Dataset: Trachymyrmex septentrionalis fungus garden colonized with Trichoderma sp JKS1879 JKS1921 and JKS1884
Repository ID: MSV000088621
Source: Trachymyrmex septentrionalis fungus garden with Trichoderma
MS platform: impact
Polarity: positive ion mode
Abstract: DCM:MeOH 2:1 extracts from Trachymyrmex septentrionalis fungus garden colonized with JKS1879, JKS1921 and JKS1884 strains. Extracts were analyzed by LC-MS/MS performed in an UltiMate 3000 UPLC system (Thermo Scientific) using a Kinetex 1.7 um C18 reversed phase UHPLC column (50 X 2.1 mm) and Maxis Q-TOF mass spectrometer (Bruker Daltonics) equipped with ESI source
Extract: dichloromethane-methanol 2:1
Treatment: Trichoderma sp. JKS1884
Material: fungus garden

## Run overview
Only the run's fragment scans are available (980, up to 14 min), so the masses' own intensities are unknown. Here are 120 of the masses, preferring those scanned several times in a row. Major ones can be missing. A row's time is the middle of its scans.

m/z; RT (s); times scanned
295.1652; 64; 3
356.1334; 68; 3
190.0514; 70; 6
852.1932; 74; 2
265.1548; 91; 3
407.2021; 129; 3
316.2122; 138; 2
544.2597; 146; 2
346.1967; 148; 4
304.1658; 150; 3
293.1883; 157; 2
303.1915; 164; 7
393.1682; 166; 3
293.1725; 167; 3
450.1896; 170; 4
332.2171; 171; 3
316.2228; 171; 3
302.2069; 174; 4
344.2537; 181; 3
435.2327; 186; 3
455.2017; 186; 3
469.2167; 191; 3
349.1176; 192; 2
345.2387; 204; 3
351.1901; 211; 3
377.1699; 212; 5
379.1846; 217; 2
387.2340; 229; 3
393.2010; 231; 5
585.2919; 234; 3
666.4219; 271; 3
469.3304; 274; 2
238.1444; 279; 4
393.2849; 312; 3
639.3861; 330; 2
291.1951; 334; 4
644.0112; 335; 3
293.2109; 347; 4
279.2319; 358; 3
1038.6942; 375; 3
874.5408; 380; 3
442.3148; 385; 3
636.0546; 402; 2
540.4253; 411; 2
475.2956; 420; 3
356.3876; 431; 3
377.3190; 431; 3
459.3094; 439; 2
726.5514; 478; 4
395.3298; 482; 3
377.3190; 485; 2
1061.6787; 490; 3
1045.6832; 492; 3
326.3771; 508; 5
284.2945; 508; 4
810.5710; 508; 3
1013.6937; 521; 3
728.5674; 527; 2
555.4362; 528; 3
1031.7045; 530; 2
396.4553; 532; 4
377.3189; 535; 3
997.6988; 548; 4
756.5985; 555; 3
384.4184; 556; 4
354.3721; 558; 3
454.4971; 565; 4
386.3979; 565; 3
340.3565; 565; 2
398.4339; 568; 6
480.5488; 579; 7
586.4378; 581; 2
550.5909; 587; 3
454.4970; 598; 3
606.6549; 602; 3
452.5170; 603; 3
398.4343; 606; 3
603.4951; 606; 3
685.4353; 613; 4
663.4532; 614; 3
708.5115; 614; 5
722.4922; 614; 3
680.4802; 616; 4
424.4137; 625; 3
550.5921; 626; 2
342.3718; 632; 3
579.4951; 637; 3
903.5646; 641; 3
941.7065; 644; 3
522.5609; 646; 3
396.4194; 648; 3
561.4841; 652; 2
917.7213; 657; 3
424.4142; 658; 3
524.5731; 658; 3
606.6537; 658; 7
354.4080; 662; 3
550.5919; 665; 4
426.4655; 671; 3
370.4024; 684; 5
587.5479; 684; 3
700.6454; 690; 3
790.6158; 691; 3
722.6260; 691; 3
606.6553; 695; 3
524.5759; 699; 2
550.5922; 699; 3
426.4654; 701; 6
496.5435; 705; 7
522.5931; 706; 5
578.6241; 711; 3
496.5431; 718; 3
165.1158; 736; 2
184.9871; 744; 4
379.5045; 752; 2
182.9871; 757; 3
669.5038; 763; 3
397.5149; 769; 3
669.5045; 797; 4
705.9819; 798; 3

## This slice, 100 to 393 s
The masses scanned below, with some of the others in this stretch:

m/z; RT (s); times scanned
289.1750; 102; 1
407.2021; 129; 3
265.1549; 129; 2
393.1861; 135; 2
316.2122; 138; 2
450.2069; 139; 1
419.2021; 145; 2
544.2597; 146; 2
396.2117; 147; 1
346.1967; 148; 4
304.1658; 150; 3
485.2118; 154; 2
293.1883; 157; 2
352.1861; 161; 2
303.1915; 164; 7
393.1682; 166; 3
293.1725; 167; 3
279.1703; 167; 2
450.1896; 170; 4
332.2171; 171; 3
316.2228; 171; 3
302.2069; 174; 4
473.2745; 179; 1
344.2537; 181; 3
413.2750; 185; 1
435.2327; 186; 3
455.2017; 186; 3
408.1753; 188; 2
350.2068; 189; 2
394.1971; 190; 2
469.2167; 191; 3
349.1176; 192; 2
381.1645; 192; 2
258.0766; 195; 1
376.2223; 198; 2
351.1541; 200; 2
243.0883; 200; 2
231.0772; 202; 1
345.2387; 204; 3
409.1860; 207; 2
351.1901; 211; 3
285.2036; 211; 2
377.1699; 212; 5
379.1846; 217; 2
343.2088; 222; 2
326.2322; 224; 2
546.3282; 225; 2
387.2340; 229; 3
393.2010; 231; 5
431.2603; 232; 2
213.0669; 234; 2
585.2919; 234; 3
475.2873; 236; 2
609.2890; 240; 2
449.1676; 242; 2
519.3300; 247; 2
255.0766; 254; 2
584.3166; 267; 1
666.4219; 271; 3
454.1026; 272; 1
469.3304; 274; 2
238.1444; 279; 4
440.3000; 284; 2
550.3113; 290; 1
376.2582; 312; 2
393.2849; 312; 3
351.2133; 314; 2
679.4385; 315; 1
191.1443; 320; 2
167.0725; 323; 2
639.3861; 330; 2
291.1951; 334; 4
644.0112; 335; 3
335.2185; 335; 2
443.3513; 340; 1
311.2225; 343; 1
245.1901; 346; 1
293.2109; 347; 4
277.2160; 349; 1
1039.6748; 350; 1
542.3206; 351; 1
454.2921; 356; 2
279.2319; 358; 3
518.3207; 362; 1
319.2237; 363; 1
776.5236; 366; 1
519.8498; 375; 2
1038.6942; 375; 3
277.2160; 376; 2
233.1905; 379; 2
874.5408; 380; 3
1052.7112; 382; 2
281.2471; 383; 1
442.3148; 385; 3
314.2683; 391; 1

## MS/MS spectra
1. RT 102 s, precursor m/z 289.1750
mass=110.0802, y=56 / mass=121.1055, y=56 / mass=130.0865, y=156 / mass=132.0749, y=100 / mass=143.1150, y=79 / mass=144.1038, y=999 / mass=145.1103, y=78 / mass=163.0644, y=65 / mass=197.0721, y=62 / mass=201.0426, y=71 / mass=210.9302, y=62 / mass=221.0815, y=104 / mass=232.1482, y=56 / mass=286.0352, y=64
Best ion formula, uncertain: C13H25N2O5+.

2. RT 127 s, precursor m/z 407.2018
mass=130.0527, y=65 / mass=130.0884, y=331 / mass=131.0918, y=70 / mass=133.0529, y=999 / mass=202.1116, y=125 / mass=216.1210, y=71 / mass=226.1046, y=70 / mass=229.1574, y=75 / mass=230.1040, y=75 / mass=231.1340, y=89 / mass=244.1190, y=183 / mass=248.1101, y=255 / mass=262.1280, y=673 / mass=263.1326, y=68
Best ion formula, uncertain: C17H31N2O9+. A better scan would help confirm this.

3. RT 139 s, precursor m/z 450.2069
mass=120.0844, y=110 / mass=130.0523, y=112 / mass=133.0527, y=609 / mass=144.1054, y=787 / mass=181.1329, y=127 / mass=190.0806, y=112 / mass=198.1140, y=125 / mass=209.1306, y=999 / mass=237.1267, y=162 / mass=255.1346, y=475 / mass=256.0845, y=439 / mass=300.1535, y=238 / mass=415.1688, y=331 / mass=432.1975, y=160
Neutral losses: H2O to 432.1975. No confident formula. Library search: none.

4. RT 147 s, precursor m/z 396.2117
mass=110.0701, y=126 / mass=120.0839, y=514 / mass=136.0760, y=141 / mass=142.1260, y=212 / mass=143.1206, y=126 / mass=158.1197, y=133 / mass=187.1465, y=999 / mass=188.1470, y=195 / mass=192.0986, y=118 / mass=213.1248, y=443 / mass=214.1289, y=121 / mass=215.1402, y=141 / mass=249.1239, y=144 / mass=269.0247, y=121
Peaks explained: 213.1248 C10H17N2O3+, 187.1465 C9H19N2O2+. Best ion formula, uncertain: C19H30N3O6+.

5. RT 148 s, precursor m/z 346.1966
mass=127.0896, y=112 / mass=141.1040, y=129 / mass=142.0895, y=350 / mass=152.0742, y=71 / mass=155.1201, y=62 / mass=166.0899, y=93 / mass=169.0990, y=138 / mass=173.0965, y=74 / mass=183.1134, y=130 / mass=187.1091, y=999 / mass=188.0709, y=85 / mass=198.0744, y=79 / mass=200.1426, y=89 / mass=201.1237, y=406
Peaks explained: 201.1237 C9H17N2O3+, 188.0709 C11H10NO2+, 187.1091 C8H15N2O3+, 183.1134 C9H15N2O2+, 169.0990 C8H13N2O2+, 141.1040 C7H13N2O+. Likely formula C15H27N3O6 ([M+H]+, ion C15H28N3O6+). Likely class: Polypeptides.

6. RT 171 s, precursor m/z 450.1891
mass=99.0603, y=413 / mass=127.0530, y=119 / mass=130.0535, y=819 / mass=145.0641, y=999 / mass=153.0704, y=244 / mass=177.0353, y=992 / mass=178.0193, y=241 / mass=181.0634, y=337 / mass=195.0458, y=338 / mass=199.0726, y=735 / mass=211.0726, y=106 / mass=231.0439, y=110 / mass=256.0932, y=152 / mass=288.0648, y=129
Assigned ions: 256.0932 C10H14N3O5+, 199.0726 C8H11N2O4+, 178.0193 C5H8NO4S+. Likely formula C18H31N3O8S ([M+H]+, ion C18H32N3O8S+). Likely class: Carboxylic acids and derivatives.

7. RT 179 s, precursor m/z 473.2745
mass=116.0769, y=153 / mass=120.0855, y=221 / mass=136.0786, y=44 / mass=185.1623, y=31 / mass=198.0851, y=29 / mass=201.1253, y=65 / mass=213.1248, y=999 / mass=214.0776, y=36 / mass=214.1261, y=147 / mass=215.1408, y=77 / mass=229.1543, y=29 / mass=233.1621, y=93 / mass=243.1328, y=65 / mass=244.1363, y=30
Assigned ions: 233.1621 C9H21N4O3+, 213.1248 C10H17N2O3+. The ion is C25H37N4O5+. Likely class: Polypeptides.

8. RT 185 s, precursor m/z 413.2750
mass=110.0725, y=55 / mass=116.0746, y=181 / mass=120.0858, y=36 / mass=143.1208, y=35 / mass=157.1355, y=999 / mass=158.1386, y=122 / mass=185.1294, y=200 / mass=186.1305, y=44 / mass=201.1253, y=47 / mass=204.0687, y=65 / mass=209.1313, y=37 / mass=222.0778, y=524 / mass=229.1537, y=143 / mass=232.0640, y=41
Peaks explained: 222.0778 C11H12NO4+, 157.1355 C8H17N2O+. Likely formula C20H36N4O5 ([M+H]+, ion C20H37N4O5+). Likely class: Polypeptides.
Structure candidates for C20H36N4O5 [M+H]+, most likely first: CCC(C)C(NC(=O)C(C)N)C(=O)NC(CC(C)C)C(=O)N1CCCC1C(=O)O (in silico), p=4%; CC(C)CC(NC(=O)C(C)N)C(=O)NC(CC(C)C)C(=O)N1CCCC1C(=O)O (in silico), p=3%; CCC(C)C(NC(=O)C(C)N)C(=O)NC(C(=O)N1CCCC1C(=O)O)C(C)CC (in silico), p=3%; CCC(C)C(NC(=O)C(CC(C)C)NC(=O)C(C)N)C(=O)N1CCCC1C(=O)O (in silico), p=3%; something else, p=87%

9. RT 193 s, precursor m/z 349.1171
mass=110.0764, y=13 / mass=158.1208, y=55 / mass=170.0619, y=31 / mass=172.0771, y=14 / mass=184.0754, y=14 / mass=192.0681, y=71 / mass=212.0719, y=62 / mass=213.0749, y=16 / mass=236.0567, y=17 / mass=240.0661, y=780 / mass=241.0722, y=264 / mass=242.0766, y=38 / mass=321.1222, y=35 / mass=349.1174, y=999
Fragment formulas: 240.0661 C14H10NO3+, 212.0719 C13H10NO2+. Best ion formula, uncertain: C20H17N2O4+.
Structure candidates for C20H16N2O4 [M+H]+, most likely first: bis(4-aminophenyl) benzene-1,4-dicarboxylate, Nc1ccc(OC(=O)c2ccc(C(=O)Oc3ccc(N)cc3)cc2)cc1, p=41%; something else, p=59%

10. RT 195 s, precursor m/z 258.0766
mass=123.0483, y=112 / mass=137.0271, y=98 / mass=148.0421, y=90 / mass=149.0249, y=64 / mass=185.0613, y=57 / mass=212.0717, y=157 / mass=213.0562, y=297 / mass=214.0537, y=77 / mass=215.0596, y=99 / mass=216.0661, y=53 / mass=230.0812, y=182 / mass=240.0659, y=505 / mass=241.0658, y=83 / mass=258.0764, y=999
Fragment formulas: 240.0659 C14H10NO3+, 230.0812 C13H12NO3+, 213.0562 C13H9O3+. Likely formula C14H11NO4 ([M+H]+, ion C14H12NO4+).
Structure candidates for C14H11NO4 [M+H]+, most likely first: Clitocybin A, O=C1c2cc(O)cc(O)c2CN1c1ccc(O)cc1, p=15%; something else, p=85%

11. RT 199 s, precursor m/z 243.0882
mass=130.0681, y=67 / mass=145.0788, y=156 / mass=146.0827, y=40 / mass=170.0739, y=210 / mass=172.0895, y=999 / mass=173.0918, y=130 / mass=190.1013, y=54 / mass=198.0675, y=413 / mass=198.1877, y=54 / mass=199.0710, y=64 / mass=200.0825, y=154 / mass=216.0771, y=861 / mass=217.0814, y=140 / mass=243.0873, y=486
Assigned product ions: 216.0771 C11H10N3O2+, 198.0675 C11H8N3O+. Level 2: lumichrome | C12H10N4O2 | [M+H]+ | Cc1cc2nc3nc(O)nc(O)c3nc2cc1C No standard was run, so an isomer is possible. (Pteridines and derivatives)

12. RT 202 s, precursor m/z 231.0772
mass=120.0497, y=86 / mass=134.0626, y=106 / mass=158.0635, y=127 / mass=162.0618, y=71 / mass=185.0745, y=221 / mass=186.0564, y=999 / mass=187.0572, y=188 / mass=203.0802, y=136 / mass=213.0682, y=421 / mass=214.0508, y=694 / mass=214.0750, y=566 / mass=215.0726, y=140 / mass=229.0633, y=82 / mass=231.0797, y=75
Neutral losses: H2O to 213.0682, CH3NO to 186.0564, CH2O2 to 185.0745. Best ion formula, uncertain: C12H11N2O3+. The call may need more than this one scan.
Structure candidates for C12H10N2O3 [M+H]+, most likely first: 2-amino-5-(2-hydroxyanilino)cyclohexa-2,5-diene-1,4-dione, NC1=CC(=O)C(Nc2ccccc2O)=CC1=O, p=12%; 4,6-diaminodibenzofuran-2,8-diol, Nc1cc(O)cc2c1oc1c(N)cc(O)cc12, p=4%; 2-amino-5-(3-hydroxyanilino)cyclohexa-2,5-diene-1,4-dione, NC1=CC(=O)C(Nc2cccc(O)c2)=CC1=O, p=4%; 2,8-diaminodibenzofuran-4,6-diol, Nc1cc(O)c2oc3c(O)cc(N)cc3c2c1, p=3%; something else, p=77%

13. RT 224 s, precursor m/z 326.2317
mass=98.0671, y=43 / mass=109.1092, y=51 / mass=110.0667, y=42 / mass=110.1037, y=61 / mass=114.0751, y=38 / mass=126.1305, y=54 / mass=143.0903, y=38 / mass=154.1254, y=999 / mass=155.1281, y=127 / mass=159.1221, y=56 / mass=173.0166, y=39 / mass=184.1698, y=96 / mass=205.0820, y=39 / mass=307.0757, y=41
Best ion formula, uncertain: C18H32NO4+. Much of the strong signal is not assigned to this ion.

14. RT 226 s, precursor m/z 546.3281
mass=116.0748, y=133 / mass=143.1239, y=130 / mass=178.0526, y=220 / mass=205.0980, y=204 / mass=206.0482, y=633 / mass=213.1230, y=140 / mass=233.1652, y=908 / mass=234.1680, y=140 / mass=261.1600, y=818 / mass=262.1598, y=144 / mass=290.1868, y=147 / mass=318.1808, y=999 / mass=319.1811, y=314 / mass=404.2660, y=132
Fragment formulas: 261.1600 C15H21N2O2+, 233.1652 C14H21N2O+, 205.0980 C11H13N2O2+. Likely formula C28H43N5O6 ([M+H]+, ion C28H44N5O6+). Likely class: Polypeptides.

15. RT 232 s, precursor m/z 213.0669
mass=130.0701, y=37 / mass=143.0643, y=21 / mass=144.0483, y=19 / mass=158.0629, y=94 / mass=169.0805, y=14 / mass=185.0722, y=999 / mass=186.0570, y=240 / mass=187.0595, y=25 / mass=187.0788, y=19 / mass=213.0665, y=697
Losses: CHN (hydrogen cyanide) to 186.0570, CO (carbon monoxide) to 185.0722. Neutral formula C12H8N2O2 ([M+H]+); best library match 2-Amino-3H-phenoxazin-3-one, SMILES Nc1cc2nc3ccccc3oc-2cc1=O. Compound class: Organoheterocyclic compounds > Benzoxazines.

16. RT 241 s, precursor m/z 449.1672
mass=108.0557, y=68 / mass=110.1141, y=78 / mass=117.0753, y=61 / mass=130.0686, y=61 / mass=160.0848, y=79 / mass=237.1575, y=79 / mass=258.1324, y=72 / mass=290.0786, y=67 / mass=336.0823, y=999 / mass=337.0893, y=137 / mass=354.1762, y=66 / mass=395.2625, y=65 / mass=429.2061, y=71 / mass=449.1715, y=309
No confident formula. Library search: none.

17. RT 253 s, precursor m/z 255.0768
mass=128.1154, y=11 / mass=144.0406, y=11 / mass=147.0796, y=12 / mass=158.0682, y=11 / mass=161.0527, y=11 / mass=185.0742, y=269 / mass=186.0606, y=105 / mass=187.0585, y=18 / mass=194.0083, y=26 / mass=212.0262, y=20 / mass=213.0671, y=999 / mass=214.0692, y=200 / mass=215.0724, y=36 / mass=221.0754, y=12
Neutral losses: C2H2O to 213.0671. Formula candidates: C12H16O4P+, score 0.40. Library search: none.

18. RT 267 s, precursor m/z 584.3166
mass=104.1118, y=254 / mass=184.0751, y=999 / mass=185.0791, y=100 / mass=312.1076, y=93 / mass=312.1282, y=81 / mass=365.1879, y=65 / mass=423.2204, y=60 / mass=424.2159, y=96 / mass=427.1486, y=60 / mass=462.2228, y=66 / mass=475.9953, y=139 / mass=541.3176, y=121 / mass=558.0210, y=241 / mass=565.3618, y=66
Neutral losses: HNCO to 541.3176. No confident formula. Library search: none.

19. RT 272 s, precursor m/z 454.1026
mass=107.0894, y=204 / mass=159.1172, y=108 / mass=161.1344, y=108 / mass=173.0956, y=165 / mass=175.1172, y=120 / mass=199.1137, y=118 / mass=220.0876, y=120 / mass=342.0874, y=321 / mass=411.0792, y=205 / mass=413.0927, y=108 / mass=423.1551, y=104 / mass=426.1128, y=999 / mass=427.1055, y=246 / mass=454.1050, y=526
Neutral losses: CO to 426.1128. Small ions: 161.1344 C12H17+. No confident formula. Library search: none.

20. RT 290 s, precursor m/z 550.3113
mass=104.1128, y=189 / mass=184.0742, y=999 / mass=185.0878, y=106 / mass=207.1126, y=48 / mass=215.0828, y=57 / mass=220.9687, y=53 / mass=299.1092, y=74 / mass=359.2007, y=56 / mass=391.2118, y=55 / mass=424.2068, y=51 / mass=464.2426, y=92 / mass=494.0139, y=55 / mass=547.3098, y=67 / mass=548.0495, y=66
A weak lead: LPC 18:3;O2, C26H48NO9P, [M+H]+. A better scan would help confirm this.

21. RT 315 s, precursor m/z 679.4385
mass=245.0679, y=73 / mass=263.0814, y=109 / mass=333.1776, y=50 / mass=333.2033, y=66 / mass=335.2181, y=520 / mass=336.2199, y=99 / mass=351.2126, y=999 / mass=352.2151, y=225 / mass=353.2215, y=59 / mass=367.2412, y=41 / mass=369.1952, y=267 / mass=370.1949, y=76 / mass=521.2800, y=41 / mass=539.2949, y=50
A weak lead: FA 18:2;O3, C18H32O5, [2M+Na]+. Another ion of the same compound would help confirm this.

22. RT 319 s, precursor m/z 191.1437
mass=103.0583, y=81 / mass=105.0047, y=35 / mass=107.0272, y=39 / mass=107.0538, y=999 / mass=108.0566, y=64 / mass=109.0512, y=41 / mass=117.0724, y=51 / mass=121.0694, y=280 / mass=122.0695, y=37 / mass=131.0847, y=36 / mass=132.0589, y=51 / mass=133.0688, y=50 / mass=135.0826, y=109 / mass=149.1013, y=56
Neutral losses: C4H8 to 135.0826. Best ion formula, uncertain: C13H19O+. The call may need more than this one scan. Much of the strong signal is not assigned to this ion.

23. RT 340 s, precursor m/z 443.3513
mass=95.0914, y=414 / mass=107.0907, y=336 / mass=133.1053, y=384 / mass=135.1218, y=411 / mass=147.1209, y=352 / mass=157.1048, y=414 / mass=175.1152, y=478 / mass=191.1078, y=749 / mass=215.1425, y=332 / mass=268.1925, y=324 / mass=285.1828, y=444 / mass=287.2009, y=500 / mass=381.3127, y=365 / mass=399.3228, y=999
No confident formula. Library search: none.

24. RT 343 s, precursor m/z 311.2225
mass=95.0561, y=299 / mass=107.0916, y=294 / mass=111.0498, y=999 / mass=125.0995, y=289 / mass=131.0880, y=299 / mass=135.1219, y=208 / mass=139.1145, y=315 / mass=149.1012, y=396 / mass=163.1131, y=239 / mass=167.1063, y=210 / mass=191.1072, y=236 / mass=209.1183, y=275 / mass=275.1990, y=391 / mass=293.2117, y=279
Best ion formula, uncertain: C18H31O4+. A better scan would help confirm this. Much of the strong signal is not assigned to this ion.

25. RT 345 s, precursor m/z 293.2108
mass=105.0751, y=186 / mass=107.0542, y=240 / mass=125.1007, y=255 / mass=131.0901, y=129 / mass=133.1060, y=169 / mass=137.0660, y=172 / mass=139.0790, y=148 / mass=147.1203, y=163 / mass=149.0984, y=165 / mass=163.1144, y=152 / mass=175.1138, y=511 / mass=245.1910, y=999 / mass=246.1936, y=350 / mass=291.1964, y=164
Peaks explained: 245.1910 C17H25O+, 175.1138 C12H15O+. The ion is C18H29O3+. Much of the strong signal is not assigned to this ion.

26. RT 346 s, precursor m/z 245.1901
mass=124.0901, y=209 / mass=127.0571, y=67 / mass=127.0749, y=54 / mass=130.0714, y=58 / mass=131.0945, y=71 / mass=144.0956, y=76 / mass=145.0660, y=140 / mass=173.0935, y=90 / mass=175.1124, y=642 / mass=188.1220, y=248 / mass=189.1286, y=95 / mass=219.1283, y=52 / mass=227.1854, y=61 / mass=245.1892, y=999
Neutral losses: C4H8 to 189.1286. Assigned ions: 189.1286 C13H17O+, 175.1124 C12H15O+, 145.0660 C10H9O+. Likely formula C17H24O ([M+H]+, ion C17H25O+).
Structure candidates for C17H24O [M+H]+, most likely first: CC(=O)c1cc2c(cc1C)C(C)(C)CCC2(C)C, p=12%; CCc1cc2c(cc1C=O)C(C)(C)CCC2(C)C, p=8%; Phantolide, CC(=O)c1cc2c(cc1C)C(C)(C)C(C)C2(C)C, p=5%; something else, p=75%

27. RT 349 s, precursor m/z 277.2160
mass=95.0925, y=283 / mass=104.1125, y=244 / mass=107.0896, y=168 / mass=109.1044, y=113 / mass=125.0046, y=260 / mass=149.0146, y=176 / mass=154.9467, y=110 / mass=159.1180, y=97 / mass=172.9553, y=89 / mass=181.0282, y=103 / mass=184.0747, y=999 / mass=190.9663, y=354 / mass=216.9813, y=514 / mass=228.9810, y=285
Small ions: 159.1180 C12H15+. No confident formula. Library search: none.

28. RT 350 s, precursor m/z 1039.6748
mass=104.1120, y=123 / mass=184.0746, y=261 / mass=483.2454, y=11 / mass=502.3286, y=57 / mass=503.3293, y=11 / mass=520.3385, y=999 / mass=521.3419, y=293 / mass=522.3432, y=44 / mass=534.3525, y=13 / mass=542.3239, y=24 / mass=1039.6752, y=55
Best ion formula, uncertain: C52H101N2O14P2+. A better scan would help confirm this. Much of the strong signal is not assigned to this ion.

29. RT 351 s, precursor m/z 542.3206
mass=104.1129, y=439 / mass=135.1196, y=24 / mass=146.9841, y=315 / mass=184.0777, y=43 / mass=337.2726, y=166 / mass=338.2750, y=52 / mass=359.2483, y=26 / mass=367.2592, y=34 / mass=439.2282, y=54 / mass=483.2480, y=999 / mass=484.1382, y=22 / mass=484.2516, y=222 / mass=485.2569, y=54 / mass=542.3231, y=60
Neutral losses: C3H9N to 483.2480. Fragments: 483.2480 C23H41NaO7P+, 337.2726 C19H38NaO3+, 184.0777 C12H10NO+, 146.9841 C4H4O4P+. Best ion formula, uncertain: C26H50NNaO7P+. Likely class: Glycerophospholipids.

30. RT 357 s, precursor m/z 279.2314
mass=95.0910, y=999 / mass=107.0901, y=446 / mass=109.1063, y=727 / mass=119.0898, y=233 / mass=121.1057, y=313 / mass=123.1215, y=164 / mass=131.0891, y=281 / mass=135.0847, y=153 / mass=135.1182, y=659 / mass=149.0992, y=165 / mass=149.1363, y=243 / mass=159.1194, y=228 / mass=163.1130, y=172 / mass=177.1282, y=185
Best ion formula, uncertain: C18H31O2+. A better scan would help confirm this. Much of the strong signal is not assigned to this ion.

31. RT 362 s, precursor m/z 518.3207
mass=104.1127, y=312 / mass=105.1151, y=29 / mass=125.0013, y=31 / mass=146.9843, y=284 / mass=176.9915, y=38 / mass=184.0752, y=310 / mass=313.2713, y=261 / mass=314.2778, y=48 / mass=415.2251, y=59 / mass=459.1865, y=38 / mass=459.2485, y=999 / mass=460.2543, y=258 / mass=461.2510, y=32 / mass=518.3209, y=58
Fragment formulas: 459.2485 C21H41NaO7P+, 415.2251 C19H37NaO6P+, 146.9843 C4H4O4P+. [M+Na]+ of LPC 16:0, C24H50NO7P.

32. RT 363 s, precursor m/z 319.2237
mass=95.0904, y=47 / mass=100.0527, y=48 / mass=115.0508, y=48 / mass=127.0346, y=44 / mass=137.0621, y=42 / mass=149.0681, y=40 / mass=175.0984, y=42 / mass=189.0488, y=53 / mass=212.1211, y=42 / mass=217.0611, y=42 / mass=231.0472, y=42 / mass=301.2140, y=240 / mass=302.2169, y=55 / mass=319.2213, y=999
Neutral losses: H2O to 301.2140. Formula candidates: C15H31N2O5+, score 0.25. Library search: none.

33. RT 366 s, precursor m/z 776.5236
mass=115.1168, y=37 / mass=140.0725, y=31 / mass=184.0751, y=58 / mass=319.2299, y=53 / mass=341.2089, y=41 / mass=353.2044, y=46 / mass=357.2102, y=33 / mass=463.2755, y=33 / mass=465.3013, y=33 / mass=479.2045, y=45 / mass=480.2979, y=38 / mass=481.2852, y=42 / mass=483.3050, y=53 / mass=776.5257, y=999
Assigned product ions: 319.2299 C20H31O3+, 184.0751 C5H15NO4P+. Lipid: PC 36:7 (C44H74NO8P, [M+H]+). Sum composition; the individual chains are not resolved.

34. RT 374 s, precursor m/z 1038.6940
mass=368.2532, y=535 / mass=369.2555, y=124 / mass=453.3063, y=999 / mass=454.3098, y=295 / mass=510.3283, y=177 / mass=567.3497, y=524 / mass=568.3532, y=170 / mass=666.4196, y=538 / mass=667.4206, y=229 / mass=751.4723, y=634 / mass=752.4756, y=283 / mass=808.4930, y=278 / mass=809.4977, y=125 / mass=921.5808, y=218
Likely formula C50H91N11O12 ([M+H]+, ion C50H92N11O12+). Likely class: Polypeptides.
Structure candidates for C50H91N11O12 [M+H]+, most likely first: CCCCCCCC(=O)NC(C)(C)C(=O)NCC(=O)NC(C(=O)NC(C)(C)C(=O)NCC(=O)NCC(=O)NC(C(=O)NC(C)(C)C(=O)NCC(=O)NC(C(=O)NC(CO)CC(C)C)C(C)CC)C(C)C)C(C)C, p=48%; something else, p=52%

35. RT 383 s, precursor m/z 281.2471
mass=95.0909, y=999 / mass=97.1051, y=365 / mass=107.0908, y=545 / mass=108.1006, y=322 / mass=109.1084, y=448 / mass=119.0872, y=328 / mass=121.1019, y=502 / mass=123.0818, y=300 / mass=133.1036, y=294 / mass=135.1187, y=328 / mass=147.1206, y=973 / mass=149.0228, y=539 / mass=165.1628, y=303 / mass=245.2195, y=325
Assigned product ions: 135.1187 C10H15+, 121.1019 C9H13+, 119.0872 C9H11+. The ion is C18H33O2+. Much of the strong signal is not assigned to this ion.

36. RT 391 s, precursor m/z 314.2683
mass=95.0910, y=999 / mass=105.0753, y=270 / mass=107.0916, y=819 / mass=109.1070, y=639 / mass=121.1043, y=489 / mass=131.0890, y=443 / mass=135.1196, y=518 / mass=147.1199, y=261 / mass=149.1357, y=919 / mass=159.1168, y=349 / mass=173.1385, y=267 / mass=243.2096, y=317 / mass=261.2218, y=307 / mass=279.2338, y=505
Neutral losses: H2O + NH3 to 279.2338. Fragment formulas: 279.2338 C18H31O2+, 261.2218 C18H29O+, 159.1168 C12H15+. Best ion formula, uncertain: C18H36NO3+. Much of the strong signal is not assigned to this ion.

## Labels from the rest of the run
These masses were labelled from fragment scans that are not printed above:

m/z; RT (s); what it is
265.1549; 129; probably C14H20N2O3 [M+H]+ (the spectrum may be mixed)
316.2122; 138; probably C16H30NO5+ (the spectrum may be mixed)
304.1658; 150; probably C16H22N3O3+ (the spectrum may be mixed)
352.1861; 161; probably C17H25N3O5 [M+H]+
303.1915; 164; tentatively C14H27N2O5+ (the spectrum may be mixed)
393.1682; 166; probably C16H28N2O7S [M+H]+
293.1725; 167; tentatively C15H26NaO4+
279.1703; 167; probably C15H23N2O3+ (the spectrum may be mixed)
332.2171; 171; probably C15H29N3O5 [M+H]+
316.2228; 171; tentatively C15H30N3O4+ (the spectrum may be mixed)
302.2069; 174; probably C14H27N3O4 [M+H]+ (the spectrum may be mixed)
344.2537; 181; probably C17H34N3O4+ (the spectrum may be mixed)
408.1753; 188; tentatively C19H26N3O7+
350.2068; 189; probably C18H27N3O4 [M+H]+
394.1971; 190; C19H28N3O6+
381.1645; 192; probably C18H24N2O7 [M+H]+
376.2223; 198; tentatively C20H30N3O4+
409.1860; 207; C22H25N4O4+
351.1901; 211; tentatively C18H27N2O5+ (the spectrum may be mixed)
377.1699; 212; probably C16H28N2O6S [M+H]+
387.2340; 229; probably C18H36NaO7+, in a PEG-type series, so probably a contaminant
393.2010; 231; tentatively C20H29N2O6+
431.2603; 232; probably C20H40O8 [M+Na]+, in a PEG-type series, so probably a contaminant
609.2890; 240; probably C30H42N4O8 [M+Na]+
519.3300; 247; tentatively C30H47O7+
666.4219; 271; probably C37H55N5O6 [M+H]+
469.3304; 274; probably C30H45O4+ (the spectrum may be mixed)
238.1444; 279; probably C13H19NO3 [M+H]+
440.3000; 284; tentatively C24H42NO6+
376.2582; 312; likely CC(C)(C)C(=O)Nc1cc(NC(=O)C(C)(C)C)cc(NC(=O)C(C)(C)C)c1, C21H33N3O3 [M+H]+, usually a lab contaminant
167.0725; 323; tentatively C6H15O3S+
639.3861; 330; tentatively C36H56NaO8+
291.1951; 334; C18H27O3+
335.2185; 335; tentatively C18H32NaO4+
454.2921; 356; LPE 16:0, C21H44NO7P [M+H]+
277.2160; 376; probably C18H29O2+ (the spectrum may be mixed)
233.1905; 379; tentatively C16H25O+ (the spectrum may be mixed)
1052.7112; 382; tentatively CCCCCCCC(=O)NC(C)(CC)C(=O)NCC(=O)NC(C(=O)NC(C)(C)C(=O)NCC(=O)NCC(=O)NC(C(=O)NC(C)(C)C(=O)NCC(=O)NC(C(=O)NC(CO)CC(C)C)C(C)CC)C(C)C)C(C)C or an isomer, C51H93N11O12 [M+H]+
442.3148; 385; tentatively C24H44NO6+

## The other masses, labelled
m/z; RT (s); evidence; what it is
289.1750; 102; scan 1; tentatively C13H25N2O5+
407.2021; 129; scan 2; tentatively C17H31N2O9+
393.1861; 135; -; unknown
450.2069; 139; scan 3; unknown
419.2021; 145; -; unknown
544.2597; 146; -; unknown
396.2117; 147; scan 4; tentatively C19H30N3O6+
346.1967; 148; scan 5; probably C15H27N3O6 [M+H]+
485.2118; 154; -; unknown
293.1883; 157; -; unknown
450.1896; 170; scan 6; probably C18H31N3O8S [M+H]+
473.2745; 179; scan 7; C25H37N4O5+
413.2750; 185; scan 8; probably C20H36N4O5 [M+H]+
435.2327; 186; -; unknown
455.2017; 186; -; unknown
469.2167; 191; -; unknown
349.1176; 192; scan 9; tentatively C20H17N2O4+
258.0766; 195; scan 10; probably C14H11NO4 [M+H]+
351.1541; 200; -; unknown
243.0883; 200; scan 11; putatively lumichrome, C12H10N4O2 [M+H]+
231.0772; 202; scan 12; tentatively C12H11N2O3+
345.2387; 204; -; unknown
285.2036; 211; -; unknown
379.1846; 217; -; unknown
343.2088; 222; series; probably a PEG-type polymer or detergent, in a series 44.026 Da apart in neutral mass
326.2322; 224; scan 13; tentatively C18H32NO4+ (the spectrum may be mixed)
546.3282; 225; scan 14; probably C28H43N5O6 [M+H]+
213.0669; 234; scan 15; putatively 2-Amino-3H-phenoxazin-3-one, C12H8N2O2 [M+H]+
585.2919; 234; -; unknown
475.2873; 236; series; probably a PEG-type polymer or detergent, in a series 44.026 Da apart in neutral mass
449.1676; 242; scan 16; unknown
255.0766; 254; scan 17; unknown
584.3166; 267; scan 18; unknown
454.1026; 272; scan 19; unknown
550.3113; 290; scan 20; tentatively LPC 18:3;O2, C26H48NO9P [M+H]+
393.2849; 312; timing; probably [M+NH4]+ of the molecule that gives 376.2582 (C21H33N3O3), usually a lab contaminant
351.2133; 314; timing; probably [M+Na]+ of the molecule that gives 679.4385 (tentatively FA 18:2;O3)
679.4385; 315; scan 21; tentatively FA 18:2;O3, C18H32O5 [2M+Na]+
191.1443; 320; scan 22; tentatively C13H19O+ (the spectrum may be mixed)
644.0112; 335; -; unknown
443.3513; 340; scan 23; unknown
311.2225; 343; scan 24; tentatively C18H31O4+ (the spectrum may be mixed)
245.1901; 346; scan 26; probably C17H24O [M+H]+
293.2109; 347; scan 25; probably C18H29O3+ (the spectrum may be mixed)
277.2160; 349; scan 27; unknown
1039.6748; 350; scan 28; tentatively C52H101N2O14P2+ (the spectrum may be mixed)
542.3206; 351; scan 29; tentatively C26H50NNaO7P+
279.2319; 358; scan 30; tentatively C18H31O2+ (the spectrum may be mixed)
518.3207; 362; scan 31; LPC 16:0, C24H50NO7P [M+Na]+
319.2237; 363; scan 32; unknown
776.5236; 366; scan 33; PC 36:7, C44H74NO8P [M+H]+
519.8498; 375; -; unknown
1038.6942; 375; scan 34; probably C50H91N11O12 [M+H]+
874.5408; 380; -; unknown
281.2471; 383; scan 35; probably C18H33O2+ (the spectrum may be mixed)
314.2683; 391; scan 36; tentatively C18H36NO3+ (the spectrum may be mixed)

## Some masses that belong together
- At 312 s, 2 masses probably come from one molecule, likely CC(C)(C)C(=O)Nc1cc(NC(=O)C(C)(C)C)cc(NC(=O)C(C)(C)C)c1 (C21H33N3O3), usually a lab contaminant: 376.2582 [M+H]+ and 393.2849 [M+NH4]+.
- At 315 s, 2 masses probably come from one molecule, tentatively FA 18:2;O3 (C18H32O5): 679.4385 [2M+Na]+ and 351.2133 [M+Na]+.